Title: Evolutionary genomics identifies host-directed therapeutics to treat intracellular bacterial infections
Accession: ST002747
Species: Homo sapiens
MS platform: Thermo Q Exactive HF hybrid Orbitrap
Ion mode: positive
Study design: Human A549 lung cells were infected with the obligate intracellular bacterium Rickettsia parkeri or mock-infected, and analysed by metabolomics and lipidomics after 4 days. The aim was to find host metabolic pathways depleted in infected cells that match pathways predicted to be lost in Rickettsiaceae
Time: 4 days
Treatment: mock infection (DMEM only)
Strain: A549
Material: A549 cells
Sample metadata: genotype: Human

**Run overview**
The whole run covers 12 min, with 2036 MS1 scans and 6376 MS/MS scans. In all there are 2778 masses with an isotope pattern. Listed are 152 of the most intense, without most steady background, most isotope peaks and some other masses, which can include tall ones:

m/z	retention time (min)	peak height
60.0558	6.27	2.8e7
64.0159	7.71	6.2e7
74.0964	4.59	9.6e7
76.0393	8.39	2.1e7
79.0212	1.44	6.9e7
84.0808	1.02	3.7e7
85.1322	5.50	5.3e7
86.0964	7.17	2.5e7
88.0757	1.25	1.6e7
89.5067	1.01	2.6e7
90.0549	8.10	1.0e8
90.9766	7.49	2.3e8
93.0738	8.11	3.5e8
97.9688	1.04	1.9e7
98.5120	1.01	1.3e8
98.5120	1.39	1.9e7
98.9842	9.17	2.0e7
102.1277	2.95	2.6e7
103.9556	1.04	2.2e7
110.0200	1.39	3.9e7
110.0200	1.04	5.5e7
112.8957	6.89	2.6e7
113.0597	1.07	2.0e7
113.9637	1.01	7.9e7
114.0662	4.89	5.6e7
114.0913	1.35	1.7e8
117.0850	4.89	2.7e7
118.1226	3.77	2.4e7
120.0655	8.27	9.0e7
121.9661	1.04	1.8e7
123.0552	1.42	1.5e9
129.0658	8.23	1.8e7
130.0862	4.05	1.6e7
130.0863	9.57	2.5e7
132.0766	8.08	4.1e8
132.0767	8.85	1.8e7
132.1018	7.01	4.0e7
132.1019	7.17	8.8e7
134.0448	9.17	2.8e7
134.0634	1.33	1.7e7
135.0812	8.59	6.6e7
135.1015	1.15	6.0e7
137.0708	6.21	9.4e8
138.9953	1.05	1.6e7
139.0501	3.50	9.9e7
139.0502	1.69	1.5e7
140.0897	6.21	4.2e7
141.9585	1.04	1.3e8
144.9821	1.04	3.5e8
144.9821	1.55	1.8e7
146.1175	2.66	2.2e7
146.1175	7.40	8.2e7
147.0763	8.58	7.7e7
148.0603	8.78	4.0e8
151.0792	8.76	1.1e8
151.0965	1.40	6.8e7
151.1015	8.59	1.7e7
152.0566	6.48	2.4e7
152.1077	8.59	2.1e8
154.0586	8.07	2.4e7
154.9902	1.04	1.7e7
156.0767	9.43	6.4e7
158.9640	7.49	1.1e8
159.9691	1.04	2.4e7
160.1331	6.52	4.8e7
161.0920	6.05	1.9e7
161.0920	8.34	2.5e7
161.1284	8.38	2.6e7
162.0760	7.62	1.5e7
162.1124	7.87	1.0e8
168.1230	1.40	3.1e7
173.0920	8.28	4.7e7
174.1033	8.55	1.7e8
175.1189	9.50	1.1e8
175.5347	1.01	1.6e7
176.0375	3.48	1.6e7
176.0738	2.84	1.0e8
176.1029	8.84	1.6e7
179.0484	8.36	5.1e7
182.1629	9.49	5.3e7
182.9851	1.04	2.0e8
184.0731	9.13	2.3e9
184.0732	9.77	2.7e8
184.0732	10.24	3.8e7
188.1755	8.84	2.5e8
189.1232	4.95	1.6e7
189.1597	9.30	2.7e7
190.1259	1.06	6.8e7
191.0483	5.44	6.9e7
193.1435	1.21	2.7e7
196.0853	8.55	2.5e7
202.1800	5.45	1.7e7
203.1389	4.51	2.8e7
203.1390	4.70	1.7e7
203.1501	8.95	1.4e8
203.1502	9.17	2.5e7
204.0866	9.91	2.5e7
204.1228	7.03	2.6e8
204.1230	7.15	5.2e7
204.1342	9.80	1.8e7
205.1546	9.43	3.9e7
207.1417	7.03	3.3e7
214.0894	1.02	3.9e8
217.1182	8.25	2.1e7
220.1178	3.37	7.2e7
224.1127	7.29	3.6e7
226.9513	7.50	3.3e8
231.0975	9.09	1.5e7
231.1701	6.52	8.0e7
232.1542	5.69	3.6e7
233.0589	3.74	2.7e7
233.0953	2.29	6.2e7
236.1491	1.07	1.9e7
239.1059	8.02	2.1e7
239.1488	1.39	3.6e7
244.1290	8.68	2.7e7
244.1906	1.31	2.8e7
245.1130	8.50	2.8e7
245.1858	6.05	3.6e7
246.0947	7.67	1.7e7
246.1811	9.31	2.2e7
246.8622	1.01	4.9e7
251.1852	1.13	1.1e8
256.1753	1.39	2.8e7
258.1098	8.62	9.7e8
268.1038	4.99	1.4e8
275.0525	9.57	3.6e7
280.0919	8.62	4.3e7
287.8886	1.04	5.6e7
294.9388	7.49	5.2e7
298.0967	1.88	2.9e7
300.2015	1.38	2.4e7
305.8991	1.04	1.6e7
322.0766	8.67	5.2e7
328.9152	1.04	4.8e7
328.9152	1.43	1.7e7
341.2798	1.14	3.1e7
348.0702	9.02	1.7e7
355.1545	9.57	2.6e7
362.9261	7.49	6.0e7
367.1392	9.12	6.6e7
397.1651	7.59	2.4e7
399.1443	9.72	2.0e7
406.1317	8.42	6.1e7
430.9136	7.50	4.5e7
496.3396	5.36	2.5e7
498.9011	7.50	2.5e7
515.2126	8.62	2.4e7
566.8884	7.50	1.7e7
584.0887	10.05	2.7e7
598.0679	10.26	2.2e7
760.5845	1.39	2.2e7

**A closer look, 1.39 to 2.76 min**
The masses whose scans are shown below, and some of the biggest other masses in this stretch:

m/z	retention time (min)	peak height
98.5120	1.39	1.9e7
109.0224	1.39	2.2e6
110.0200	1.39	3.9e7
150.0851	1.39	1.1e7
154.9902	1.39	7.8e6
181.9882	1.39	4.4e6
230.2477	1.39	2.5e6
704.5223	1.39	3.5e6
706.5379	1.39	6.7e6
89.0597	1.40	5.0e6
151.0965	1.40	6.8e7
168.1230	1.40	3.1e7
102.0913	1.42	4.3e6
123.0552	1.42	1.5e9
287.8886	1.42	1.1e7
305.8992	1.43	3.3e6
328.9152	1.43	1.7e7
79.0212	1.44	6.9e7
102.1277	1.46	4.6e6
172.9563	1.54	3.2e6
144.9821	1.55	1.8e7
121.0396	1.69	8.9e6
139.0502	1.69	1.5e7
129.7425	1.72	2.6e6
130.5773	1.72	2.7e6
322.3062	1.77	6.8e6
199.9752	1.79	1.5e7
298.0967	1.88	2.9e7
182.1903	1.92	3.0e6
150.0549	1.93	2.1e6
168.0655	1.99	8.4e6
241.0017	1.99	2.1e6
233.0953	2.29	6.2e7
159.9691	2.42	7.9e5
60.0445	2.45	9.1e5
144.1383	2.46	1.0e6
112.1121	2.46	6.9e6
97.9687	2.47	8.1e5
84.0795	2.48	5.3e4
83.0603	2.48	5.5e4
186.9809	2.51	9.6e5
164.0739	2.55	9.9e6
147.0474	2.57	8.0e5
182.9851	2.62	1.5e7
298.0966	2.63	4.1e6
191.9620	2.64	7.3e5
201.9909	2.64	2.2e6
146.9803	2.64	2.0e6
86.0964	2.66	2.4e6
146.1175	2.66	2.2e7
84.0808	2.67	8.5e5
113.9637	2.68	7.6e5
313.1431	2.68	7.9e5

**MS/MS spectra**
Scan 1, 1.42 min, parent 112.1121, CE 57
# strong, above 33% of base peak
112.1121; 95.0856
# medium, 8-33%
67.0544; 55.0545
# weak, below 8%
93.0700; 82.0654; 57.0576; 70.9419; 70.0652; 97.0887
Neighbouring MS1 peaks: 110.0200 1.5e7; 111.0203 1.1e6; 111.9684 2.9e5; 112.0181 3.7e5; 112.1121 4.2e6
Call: The ion is C7H14N+.
Peak formulas, by exact mass:
- 55.0545 = C4H7+ loss of C3H7N
- 67.0544 = C5H7+ loss of C2H7N
- 95.0856 = C7H11+ loss of NH3
- 112.1121 = precursor

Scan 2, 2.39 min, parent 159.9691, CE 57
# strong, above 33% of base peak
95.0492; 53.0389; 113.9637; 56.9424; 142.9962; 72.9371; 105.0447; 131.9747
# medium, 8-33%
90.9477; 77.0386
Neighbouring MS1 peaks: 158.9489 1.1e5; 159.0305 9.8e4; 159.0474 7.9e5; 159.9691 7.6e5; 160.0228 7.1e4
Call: Likely iron adduct ion: FeC3H6NO3+.

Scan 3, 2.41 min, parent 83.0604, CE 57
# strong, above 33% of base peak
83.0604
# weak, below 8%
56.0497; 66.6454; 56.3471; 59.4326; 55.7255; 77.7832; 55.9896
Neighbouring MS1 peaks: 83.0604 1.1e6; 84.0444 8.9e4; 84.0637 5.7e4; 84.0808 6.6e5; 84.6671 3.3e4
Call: The ion is C4H7N2+. A better scan would help confirm this.

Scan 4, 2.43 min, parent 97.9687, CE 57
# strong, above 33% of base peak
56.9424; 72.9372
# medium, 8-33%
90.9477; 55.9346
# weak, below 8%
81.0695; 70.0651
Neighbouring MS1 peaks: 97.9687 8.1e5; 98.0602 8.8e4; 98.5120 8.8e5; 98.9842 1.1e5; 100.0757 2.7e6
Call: Reads as inorganic or metal-containing ion.

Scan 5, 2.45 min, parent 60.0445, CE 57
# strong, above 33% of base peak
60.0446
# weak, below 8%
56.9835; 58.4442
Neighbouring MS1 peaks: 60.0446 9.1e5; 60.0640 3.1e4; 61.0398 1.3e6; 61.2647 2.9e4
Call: The ion is C2H6NO+. Possibly formed in the source.

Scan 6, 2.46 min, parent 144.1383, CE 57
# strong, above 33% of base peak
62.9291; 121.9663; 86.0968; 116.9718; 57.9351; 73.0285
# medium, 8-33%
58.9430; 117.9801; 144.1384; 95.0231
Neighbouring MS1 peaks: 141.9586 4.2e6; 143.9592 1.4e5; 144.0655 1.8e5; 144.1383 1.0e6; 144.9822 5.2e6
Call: Ion formula probably C8H18NO+. Some main peaks are unassigned, so the spectrum may be mixed.

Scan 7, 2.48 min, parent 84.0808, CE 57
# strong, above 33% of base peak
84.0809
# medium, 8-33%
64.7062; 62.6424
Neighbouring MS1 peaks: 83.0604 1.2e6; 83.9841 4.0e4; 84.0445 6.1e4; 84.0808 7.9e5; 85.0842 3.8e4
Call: The ion is C5H10N+. A better scan would help confirm this.

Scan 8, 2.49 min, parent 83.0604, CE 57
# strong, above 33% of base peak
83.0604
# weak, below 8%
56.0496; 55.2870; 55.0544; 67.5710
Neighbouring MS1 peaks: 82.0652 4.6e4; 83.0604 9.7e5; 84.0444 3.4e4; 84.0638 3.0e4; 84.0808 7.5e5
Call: Likely formula C4H6N2 ([M+H]+, ion C4H7N2+).

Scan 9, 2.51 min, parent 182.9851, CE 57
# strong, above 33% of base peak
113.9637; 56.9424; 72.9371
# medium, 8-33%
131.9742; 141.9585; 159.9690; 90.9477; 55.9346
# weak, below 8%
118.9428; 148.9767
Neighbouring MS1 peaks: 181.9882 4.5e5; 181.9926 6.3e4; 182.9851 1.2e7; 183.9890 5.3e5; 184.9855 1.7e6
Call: Reads as inorganic or metal-containing ion.

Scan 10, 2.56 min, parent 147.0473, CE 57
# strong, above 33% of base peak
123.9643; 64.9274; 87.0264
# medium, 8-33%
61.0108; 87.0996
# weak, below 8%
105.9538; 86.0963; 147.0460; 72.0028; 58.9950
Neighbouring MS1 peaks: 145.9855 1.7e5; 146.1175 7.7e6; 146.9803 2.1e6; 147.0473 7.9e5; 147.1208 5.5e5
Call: The ion is C6H11O2S+. Another ion of the same compound would help confirm this. Some main peaks are unassigned, so the spectrum may be mixed. The spectrum may be mixed.

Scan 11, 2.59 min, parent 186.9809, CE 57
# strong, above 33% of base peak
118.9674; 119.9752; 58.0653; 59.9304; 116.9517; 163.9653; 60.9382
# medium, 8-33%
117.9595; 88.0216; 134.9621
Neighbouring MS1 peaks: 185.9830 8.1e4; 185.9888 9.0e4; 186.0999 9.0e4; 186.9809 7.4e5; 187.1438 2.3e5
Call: Reads as inorganic or metal-containing ion.

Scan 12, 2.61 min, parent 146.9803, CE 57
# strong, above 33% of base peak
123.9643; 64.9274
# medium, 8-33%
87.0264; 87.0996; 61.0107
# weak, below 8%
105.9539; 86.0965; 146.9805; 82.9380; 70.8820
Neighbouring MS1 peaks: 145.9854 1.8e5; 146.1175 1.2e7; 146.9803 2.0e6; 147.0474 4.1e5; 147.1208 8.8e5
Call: Reads as inorganic or metal-containing ion.

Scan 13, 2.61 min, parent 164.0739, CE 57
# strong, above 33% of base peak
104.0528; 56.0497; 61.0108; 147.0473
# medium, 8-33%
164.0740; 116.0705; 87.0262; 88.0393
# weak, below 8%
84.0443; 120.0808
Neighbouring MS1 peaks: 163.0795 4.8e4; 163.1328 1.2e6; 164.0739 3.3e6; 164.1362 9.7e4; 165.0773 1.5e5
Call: Putatively Methionine methyl ester (C6H13NO2S, [M+H]+): COC(=O)C(N)CCSC.
Peak formulas, by exact mass:
- 56.0497 = C3H6N+
- 61.0108 = C2H5S+
- 84.0443 = C4H6NO+
- 87.0262 = C4H7S+ loss of C2H7NO2
- 88.0393 = C3H6NO2+ loss of C3H8S
- 104.0528 = C4H10NS+ loss of C2H4O2
- 116.0705 = C5H10NO2+ loss of CH4S
- 147.0473 = C6H11O2S+ loss of NH3
- 164.0740 = precursor

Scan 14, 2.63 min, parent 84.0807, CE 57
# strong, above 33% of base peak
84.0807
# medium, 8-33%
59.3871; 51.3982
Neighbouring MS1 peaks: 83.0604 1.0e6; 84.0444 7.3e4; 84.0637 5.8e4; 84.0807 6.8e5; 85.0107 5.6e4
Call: The ion is C5H10N+. A better scan would help confirm this.

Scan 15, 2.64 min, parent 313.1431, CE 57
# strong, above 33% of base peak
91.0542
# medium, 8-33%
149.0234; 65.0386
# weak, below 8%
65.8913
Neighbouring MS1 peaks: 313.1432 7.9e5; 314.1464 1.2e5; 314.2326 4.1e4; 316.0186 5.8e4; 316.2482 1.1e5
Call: [M+H]+ of C19H20O4; probably Benzyl butyl phthalate, CCCCOC(=O)c1ccccc1C(=O)OCc1ccccc1 or a near isomer.
Peak formulas, by exact mass:
- 65.0386 = C5H5+
- 91.0542 = C7H7+
- 149.0234 = C8H5O3+

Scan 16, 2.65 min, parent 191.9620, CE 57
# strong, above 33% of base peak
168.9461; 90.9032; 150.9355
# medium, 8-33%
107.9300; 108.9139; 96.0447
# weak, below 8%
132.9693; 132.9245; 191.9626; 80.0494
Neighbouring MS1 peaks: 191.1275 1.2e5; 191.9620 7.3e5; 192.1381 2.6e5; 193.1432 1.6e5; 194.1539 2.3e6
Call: Reads as inorganic or metal-containing ion.

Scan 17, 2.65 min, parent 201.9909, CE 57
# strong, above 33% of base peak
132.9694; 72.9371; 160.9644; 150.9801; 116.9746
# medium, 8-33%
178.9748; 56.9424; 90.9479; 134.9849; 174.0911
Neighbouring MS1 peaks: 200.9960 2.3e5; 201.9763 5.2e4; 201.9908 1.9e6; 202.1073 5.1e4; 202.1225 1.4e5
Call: Reads as inorganic or metal-containing ion.

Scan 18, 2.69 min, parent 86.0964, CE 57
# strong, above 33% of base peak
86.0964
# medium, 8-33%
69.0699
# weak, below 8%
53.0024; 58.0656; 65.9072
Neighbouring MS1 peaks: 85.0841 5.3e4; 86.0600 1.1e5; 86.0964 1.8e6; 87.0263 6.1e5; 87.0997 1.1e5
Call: Likely formula C5H11N ([M+H]+, ion C5H12N+).
Ranked candidates for C5H11N [M+H]+:
- Piperidine, C1CCNCC1: 14%
- 3-methylbutan-2-imine, CC(=N)C(C)C: 7%
- 3-methylbutan-1-imine, CC(C)CC=N: 5%
- 3-methylbut-3-en-2-amine, C=C(C)C(C)N: 4%
- not listed: 70%
Peak formulas, by exact mass:
- 58.0656 = C3H8N+ loss of C2H4
- 69.0699 = C5H9+ loss of NH3
- 86.0964 = precursor

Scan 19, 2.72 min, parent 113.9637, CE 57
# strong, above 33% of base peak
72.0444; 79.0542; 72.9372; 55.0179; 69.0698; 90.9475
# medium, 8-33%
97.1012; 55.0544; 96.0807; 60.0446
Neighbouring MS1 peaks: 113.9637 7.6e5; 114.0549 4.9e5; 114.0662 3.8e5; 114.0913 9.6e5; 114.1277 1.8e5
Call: Likely iron adduct ion: FeC2H4NO+. A better scan would help confirm this. The spectrum may be mixed.

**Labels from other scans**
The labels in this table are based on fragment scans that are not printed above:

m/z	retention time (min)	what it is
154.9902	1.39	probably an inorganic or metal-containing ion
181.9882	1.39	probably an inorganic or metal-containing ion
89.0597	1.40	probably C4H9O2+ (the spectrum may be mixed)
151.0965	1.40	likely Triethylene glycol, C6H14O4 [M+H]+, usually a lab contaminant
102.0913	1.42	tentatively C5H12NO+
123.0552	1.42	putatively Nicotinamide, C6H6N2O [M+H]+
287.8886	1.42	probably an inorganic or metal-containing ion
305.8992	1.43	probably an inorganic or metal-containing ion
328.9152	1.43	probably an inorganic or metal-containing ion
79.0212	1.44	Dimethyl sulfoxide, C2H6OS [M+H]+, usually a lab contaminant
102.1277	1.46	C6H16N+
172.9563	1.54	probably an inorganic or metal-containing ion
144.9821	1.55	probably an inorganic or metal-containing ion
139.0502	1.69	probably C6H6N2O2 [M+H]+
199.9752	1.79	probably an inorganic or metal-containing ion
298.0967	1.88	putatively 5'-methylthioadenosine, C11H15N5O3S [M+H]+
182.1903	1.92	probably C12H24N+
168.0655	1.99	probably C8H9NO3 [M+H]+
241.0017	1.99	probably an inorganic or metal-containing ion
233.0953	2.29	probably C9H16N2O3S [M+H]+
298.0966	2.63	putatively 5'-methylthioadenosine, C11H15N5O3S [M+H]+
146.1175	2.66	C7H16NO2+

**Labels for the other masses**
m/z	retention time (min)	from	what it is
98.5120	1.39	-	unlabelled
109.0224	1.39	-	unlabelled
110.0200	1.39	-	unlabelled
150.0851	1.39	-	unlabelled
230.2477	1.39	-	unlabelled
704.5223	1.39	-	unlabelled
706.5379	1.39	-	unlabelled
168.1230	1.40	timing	probably [M+NH4]+ of the molecule that gives 151.0965 (likely Triethylene glycol), usually a lab contaminant
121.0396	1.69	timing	probably [M+H-H2O]+ of the molecule that gives 139.0502 (C6H6N2O2)
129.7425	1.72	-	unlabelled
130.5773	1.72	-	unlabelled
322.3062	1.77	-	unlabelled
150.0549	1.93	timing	probably [M+H-H2O]+ of the molecule that gives 168.0655 (C8H9NO3)
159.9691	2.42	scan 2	probably an iron adduct ion
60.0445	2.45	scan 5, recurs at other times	probably C2H6NO+ (perhaps background, or a peak's tail)
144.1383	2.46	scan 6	tentatively C8H18NO+ (the spectrum may be mixed)
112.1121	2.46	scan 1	C7H14N+
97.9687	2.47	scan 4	probably an inorganic or metal-containing ion
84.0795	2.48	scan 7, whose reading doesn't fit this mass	unlabelled
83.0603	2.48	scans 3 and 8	probably C4H6N2 [M+H]+
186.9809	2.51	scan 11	probably an inorganic or metal-containing ion
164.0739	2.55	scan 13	putatively Methionine methyl ester, C6H13NO2S [M+H]+
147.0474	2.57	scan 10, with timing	probably [M+H-NH3]+ of the molecule that gives 164.0739 (putatively Methionine methyl ester)
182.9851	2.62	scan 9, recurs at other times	probably an inorganic or metal-containing ion (perhaps background, or a peak's tail)
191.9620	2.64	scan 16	probably an inorganic or metal-containing ion
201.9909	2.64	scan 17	probably an inorganic or metal-containing ion
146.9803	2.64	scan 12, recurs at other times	probably an inorganic or metal-containing ion (perhaps background, or a peak's tail)
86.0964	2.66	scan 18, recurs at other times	probably C5H11N [M+H]+ (perhaps background, or a peak's tail)
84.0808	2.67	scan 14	probably C5H10N+
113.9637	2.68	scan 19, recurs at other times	probably an iron adduct ion (perhaps background, or a peak's tail)
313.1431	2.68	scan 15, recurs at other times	likely Benzyl butyl phthalate or an isomer, C19H20O4 [M+H]+, usually a lab contaminant (perhaps background, or a peak's tail)

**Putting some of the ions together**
- At 1.40 min, 2 masses probably come from one molecule, likely Triethylene glycol (C6H14O4), usually a lab contaminant: 151.0965 [M+H]+ and 168.1230 [M+NH4]+.
- At 1.69 min, 2 masses probably come from one molecule, C6H6N2O2: 139.0502 [M+H]+ and 121.0396 [M+H-H2O]+.
- At 1.99 min, 2 masses probably come from one molecule, C8H9NO3: 168.0655 [M+H]+ and 150.0549 [M+H-H2O]+.
- At 2.55 min, 2 masses probably come from one molecule, putatively Methionine methyl ester (C6H13NO2S): 164.0739 [M+H]+ and 147.0474 [M+H-NH3]+.